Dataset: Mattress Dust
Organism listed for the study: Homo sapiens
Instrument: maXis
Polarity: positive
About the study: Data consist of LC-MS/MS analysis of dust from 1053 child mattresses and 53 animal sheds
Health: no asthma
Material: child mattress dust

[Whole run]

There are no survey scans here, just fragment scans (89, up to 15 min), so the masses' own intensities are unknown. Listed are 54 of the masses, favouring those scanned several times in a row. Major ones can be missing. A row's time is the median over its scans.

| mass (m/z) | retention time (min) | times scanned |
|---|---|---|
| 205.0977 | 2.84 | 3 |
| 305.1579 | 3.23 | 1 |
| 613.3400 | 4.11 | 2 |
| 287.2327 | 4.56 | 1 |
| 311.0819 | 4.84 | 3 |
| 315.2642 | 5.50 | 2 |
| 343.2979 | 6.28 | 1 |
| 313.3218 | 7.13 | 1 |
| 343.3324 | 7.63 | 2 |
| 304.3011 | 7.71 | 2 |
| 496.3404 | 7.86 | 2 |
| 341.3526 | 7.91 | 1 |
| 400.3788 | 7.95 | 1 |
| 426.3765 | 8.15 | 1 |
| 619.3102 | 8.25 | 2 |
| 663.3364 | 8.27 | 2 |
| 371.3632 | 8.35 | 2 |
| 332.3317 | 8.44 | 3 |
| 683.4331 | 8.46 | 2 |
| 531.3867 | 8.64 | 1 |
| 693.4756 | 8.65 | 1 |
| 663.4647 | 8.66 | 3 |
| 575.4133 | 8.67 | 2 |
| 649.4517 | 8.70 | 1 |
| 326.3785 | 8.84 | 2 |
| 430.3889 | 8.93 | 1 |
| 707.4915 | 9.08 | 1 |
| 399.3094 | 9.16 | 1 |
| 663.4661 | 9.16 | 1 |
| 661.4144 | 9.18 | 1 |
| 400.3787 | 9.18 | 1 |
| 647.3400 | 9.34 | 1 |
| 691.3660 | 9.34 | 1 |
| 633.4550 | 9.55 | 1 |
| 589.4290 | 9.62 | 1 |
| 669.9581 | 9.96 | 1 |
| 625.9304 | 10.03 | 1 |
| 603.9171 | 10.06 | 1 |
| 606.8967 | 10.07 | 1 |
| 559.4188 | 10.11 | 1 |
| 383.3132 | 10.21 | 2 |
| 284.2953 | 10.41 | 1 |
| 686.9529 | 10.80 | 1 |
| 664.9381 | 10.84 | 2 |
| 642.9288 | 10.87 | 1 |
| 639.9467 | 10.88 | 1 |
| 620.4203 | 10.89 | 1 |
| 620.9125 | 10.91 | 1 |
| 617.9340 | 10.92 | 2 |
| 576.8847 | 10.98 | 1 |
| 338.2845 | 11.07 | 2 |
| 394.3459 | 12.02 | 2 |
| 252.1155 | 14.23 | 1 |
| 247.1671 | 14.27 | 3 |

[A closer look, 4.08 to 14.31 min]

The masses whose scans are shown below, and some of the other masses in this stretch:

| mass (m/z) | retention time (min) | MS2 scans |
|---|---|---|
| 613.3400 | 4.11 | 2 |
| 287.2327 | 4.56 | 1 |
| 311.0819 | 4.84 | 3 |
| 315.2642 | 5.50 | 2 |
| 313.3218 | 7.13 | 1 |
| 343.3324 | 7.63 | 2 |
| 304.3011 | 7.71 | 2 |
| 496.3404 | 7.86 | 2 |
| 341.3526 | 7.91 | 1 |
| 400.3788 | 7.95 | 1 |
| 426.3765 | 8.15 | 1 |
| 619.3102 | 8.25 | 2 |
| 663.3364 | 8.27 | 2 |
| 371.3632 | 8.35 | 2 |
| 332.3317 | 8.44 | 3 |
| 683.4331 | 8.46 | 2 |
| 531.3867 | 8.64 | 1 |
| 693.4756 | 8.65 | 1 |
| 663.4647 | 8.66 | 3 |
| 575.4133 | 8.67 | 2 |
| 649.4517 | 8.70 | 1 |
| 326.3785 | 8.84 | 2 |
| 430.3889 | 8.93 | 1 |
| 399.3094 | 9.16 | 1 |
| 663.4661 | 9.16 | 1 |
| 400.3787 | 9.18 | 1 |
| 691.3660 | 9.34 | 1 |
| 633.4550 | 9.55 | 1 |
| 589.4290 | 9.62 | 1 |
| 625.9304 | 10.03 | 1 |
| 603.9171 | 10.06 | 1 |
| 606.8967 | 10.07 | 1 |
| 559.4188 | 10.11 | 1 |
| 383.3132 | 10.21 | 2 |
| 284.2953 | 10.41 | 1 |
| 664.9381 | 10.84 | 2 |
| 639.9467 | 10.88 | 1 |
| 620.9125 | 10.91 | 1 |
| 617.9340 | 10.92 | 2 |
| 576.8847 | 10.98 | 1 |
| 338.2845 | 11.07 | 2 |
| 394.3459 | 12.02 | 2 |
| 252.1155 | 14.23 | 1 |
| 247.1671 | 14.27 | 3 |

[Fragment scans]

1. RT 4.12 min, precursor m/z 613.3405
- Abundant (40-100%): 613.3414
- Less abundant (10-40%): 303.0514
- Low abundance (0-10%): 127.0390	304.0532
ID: Composition C26H54NaO14+; not identified further. Another ion of the same compound would help confirm this.

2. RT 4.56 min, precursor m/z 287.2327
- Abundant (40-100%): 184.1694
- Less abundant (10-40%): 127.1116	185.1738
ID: [M+H]+ of C15H30N2O3, probably carboxymethyl-dimethyl-[3-(octanoylamino)propyl]azanium, CCCCCCCC(=O)NCCC[N+](C)(C)CC(=O)[O-].
Possible structures for C15H30N2O3 [M+H]+ (probability): carboxymethyl-dimethyl-[3-(octanoylamino)propyl]azanium, CCCCCCCC(=O)NCCC[N+](C)(C)CC(=O)[O-]: 82%; something else: 18%
Peak assignments: m/z 127.1116 C8H15O+ (piece *C(=O)CCCCCCC); m/z 184.1694 C11H22NO+ (piece *CCCNC(=O)CCCCCCC)

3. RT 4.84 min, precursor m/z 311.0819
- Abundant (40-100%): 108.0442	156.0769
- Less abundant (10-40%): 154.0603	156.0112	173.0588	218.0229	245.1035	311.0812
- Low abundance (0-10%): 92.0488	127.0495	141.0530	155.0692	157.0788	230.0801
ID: [M+H]+ of C12H14N4O4S, probably Sulfadimethoxine, COc1cc(NS(=O)(=O)c2ccc(N)cc2)nc(OC)n1. Likely class: Benzene and substituted derivatives.
Possible structures for C12H14N4O4S [M+H]+ (probability): Sulfadimethoxine, COc1cc(NS(=O)(=O)c2ccc(N)cc2)nc(OC)n1: 78%; sulphamoprine, COc1cc(OC)nc(NS(=O)(=O)c2ccc(N)cc2)n1: 9%; Sulfadoxine, COc1ncnc(NS(=O)(=O)c2ccc(N)cc2)c1OC: 5%; something else: 8%
Peak assignments: m/z 92.0488 C6H6N+ (piece *c1ccc(N)cc1); m/z 108.0442 C6H6NO+; m/z 127.0495 C5H7N2O2+; m/z 154.0603 C6H8N3O2+ (piece *Nc1cc(OC)nc(OC)n1); m/z 155.0692 C8H11O3+; m/z 156.0112 C6H6NO2S+ (piece *S(=O)(=O)c1ccc(N)cc1); m/z 156.0769 C6H10N3O2+ (piece *Nc1cc(OC)nc(OC)n1); m/z 218.0229 C6H8N3O4S+ (piece *S(=O)(=O)Nc1cc(OC)nc(OC)n1); m/z 245.1035 C12H13N4O2+; m/z 311.0812 C12H15N4O4S+ precursor

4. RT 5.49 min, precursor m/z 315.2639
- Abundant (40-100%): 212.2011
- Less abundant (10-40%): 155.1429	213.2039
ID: [M+H]+ of C17H34N2O3; best candidate, uncertain: 2-[3-(decanoylamino)propyl-dimethylazaniumyl]acetate, CCCCCCCCCC(=O)NCCC[N+](C)(C)CC(=O)[O-].
Possible structures for C17H34N2O3 [M+H]+ (probability): 2-[3-(decanoylamino)propyl-dimethylazaniumyl]acetate, CCCCCCCCCC(=O)NCCC[N+](C)(C)CC(=O)[O-]: 54%; something else: 46%
Peak assignments: m/z 155.1429 C10H19O+; m/z 212.2011 C13H26NO+

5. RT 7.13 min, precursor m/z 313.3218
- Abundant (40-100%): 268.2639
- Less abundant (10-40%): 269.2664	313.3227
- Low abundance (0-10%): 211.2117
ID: Likely N-[3-(dimethylamino)propyl]tetradecanamide, CCCCCCCCCCCCCC(=O)NCCCN(C)C or a close isomer (C19H40N2O, [M+H]+). Likely class: Fatty Acyls.
Peak assignments: m/z 268.2639 C17H34NO+; m/z 313.3227 C19H41N2O+ precursor

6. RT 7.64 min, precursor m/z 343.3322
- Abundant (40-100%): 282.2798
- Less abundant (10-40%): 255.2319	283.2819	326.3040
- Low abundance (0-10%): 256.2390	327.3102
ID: Likely formula C20H42N2O2 ([M+H]+, ion C20H43N2O2+).
Peak assignments: m/z 255.2319 C16H31O2+; m/z 282.2798 C18H36NO+; m/z 326.3040 C20H40NO2+

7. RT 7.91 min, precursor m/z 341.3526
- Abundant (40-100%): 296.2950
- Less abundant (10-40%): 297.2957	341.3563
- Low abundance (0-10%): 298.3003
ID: Likely N-[3-(dimethylamino)propyl]hexadecanamide, CCCCCCCCCCCCCCCC(=O)NCCCN(C)C or a close isomer (C21H44N2O, [M+H]+). Likely class: Fatty Acyls.
Peak assignments: m/z 296.2950 C19H38NO+; m/z 341.3563 C21H45N2O+ precursor

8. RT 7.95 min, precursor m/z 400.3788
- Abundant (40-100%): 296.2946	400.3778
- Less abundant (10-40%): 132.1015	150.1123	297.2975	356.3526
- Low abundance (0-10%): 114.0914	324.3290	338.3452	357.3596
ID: Ion formula probably C24H50NO3+.
Possible structures for C24H50NO3 [M]+ (probability): tris(2-hydroxyethyl)-[(Z)-octadec-9-enyl]azanium, CCCCCCCCC=CCCCCCCCC[N+](CCO)(CCO)CCO: 16%; something else: 84%
Peak assignments: m/z 114.0914 C6H12NO+; m/z 132.1015 C6H14NO2+; m/z 150.1123 C6H16NO3+; m/z 296.2946 C19H38NO+; m/z 324.3290 C21H42NO+; m/z 338.3452 C22H44NO+; m/z 356.3526 C22H46NO2+; m/z 400.3778 C24H50NO3+ precursor

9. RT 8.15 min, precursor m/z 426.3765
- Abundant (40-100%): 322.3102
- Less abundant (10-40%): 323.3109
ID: Ion formula probably C25H49N2O3+. The selected precursor is its M+1 isotope peak.

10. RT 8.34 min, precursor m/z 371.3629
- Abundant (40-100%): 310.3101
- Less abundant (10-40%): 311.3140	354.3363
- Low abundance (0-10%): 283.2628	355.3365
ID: Likely formula C22H46N2O2 ([M+H]+, ion C22H47N2O2+).
Peak assignments: m/z 283.2628 C18H35O2+; m/z 310.3101 C20H40NO+; m/z 354.3363 C22H44NO2+

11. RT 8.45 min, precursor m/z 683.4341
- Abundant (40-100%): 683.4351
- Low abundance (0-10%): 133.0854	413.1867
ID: [M+H]+ of C37H62O11, probably Dereplicator Identification - 26-deoxylaidlomycin, CCC(=O)OC(C(C)C(=O)O)C(C)C1OC2(CCC(C)(C3CCC(C)(C4OC(C5OC(C)(O)C(C)CC5C)CC4C)O3)O2)CC(O)C1C. A better scan would help confirm this.
Possible structures for C37H62O11 [M+H]+ (probability): Dereplicator Identification - 26-deoxylaidlomycin, CCC(=O)OC(C(C)C(=O)O)C(C)C1OC2(CCC(C)(C3CCC(C)(C4OC(C5OC(C)(O)C(C)CC5C)CC4C)O3)O2)CC(O)C1C: 75%; something else: 25%

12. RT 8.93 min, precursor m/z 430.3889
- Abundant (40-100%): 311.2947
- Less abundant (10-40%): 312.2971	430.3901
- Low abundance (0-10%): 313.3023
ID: Tentatively bis(2-hydroxyethyl)-methyl-(2-octadecanoyloxyethyl)azanium, CCCCCCCCCCCCCCCCCC(=O)OCC[N+](C)(CCO)CCO or a related isomer (C25H52NO4, [M]+).
Peak assignments: m/z 311.2947 C20H39O2+; m/z 430.3901 C25H52NO4+ precursor

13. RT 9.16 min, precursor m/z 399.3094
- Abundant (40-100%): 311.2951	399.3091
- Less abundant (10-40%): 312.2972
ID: Tentatively 2-[2-[2-(2-tridecan-7-yloxyethoxy)ethoxy]ethoxy]ethanol, CCCCCCC(CCCCCC)OCCOCCOCCOCCO or a related isomer (C21H44O5, [M+Na]+). Likely class: Organooxygen compounds. Another ion of the same compound would help confirm this.
Peak assignments: m/z 311.2951 C20H39O2+; m/z 399.3091 C21H44NaO5+ precursor

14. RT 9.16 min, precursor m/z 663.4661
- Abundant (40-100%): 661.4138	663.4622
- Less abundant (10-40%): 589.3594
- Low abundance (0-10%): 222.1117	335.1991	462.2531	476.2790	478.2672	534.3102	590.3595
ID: Ion formula probably C33H68NaO11+. Another ion of the same compound would help confirm this.

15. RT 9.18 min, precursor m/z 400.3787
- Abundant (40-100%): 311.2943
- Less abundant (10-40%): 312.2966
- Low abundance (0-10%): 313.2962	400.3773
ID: Tentatively 2-hydroxyethyl-dimethyl-(2-octadecanoyloxyethyl)azanium, CCCCCCCCCCCCCCCCCC(=O)OCC[N+](C)(C)CCO or a related isomer (C24H50NO3, [M]+).
Peak assignments: m/z 311.2943 C20H39O2+; m/z 400.3773 C24H50NO3+ precursor

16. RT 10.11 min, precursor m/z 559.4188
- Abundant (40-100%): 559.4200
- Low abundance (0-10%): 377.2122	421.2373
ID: Ion formula probably C29H60NaO8+. A better scan would help confirm this.

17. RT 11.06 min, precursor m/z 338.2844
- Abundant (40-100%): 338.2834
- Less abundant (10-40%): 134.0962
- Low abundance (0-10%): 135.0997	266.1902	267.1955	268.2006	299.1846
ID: [M+H]+ of C24H35N, probably CC(C)(C)CC(C)(C)c1ccc(Nc2ccc(C(C)(C)C)cc2)cc1. Likely class: Benzene and substituted derivatives.
Possible structures for C24H35N [M+H]+ (probability): CC(C)(C)CC(C)(C)c1ccc(Nc2ccc(C(C)(C)C)cc2)cc1: 75%; something else: 25%
Peak assignments: m/z 134.0962 C9H12N+; m/z 266.1902 C19H24N+ (piece *C(C)(C)c1ccc(Nc2ccc(C(C)(C)C)cc2)cc1); m/z 338.2834 C24H36N+ precursor

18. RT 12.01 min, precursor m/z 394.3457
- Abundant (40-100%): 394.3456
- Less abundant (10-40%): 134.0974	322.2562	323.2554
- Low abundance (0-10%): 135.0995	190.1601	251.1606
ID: [M+H]+ of C28H43N; best candidate, uncertain: DODPA, CC(C)(C)CC(C)(C)c1ccc(Nc2ccc(C(C)(C)CC(C)(C)C)cc2)cc1. Likely class: Benzene and substituted derivatives.
Possible structures for C28H43N [M+H]+ (probability): DODPA, CC(C)(C)CC(C)(C)c1ccc(Nc2ccc(C(C)(C)CC(C)(C)C)cc2)cc1: 68%; CCCCCC(C)(C)c1ccc(Nc2ccc(C(C)(C)CCCCC)cc2)cc1: 12%; CCC(C)(C)C(C)(C)c1ccc(Nc2ccc(C(C)(C)C(C)(C)CC)cc2)cc1: 4%; something else: 16%
Peak assignments: m/z 134.0974 C9H12N+; m/z 190.1601 C13H20N+; m/z 322.2562 C23H32N+; m/z 394.3456 C28H44N+ precursor

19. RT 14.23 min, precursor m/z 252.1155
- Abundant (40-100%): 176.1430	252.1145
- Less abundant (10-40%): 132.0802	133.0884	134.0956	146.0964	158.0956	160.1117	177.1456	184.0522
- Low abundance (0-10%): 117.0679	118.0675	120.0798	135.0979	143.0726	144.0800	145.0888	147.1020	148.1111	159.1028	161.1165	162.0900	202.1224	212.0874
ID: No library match. Candidate ion formulas, none certain: C12H18N3OS+, score 0.33; C14H19ClNO+, score 0.14. Precursor loses C5H8 to 184.0522.

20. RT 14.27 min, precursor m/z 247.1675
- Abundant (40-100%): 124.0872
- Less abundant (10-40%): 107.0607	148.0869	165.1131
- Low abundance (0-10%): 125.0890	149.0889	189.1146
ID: Ion formula probably C12H19N6+.
Peak assignments: m/z 107.0607 C6H7N2+; m/z 124.0872 C6H10N3+; m/z 148.0869 C8H10N3+; m/z 165.1131 C8H13N4+; m/z 189.1146 C10H13N4+

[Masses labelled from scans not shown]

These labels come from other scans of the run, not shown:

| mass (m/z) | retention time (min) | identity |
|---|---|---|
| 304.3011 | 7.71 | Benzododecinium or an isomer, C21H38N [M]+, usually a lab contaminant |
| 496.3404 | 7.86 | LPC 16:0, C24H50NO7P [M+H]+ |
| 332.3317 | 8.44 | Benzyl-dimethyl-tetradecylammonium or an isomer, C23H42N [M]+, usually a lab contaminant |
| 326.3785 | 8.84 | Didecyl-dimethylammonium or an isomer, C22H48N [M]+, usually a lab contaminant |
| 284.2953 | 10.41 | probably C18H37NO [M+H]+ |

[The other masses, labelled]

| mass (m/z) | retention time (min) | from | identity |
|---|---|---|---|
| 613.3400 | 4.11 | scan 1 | probably C26H54NaO14+ |
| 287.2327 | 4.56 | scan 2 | likely carboxymethyl-dimethyl-[3-(octanoylamino)propyl]azanium, C15H30N2O3 [M+H]+, usually a lab contaminant |
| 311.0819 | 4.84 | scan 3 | likely Sulfadimethoxine, C12H14N4O4S [M+H]+, often an added standard |
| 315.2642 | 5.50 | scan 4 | tentatively 2-[3-(decanoylamino)propyl-dimethylazaniumyl]acetate, C17H34N2O3 [M+H]+, usually a lab contaminant |
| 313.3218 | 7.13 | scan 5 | likely N-[3-(dimethylamino)propyl]tetradecanamide or an isomer, C19H40N2O [M+H]+, usually a lab contaminant |
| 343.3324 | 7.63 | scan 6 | probably C20H42N2O2 [M+H]+ |
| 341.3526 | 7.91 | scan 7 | likely N-[3-(dimethylamino)propyl]hexadecanamide or an isomer, C21H44N2O [M+H]+, usually a lab contaminant |
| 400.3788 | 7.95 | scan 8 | tentatively C24H50NO3+ |
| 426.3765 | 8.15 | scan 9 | perhaps an isotope peak of C25H49N2O3+ |
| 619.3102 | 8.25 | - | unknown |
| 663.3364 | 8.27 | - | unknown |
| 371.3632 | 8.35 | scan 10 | probably C22H46N2O2 [M+H]+ |
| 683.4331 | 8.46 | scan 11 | likely Dereplicator Identification - 26-deoxylaidlomycin, C37H62O11 [M+H]+ |
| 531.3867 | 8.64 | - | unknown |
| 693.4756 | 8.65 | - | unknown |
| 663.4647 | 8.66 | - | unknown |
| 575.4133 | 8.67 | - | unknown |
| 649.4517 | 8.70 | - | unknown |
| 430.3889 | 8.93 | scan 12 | tentatively bis(2-hydroxyethyl)-methyl-(2-octadecanoyloxyethyl)azanium or an isomer, C25H52NO4 [M]+, usually a lab contaminant |
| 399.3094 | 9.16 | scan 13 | tentatively 2-[2-[2-(2-tridecan-7-yloxyethoxy)ethoxy]ethoxy]ethanol or an isomer, C21H44O5 [M+Na]+, usually a lab contaminant |
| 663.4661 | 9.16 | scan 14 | tentatively C33H68NaO11+ |
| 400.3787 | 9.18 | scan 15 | tentatively 2-hydroxyethyl-dimethyl-(2-octadecanoyloxyethyl)azanium or an isomer, C24H50NO3 [M]+, usually a lab contaminant |
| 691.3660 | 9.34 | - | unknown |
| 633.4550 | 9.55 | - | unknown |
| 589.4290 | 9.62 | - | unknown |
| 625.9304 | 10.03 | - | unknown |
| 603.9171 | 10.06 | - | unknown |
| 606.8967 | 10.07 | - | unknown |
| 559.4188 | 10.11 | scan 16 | tentatively C29H60NaO8+ |
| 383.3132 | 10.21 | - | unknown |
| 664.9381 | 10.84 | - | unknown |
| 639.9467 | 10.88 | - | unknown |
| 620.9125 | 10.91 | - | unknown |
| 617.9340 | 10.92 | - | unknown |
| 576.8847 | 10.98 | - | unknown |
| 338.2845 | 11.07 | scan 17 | likely CC(C)(C)CC(C)(C)c1ccc(Nc2ccc(C(C)(C)C)cc2)cc1, C24H35N [M+H]+, usually a lab contaminant |
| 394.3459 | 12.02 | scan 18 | tentatively DODPA, C28H43N [M+H]+, usually a lab contaminant |
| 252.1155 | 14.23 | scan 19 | unknown |
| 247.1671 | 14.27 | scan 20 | tentatively C12H19N6+ |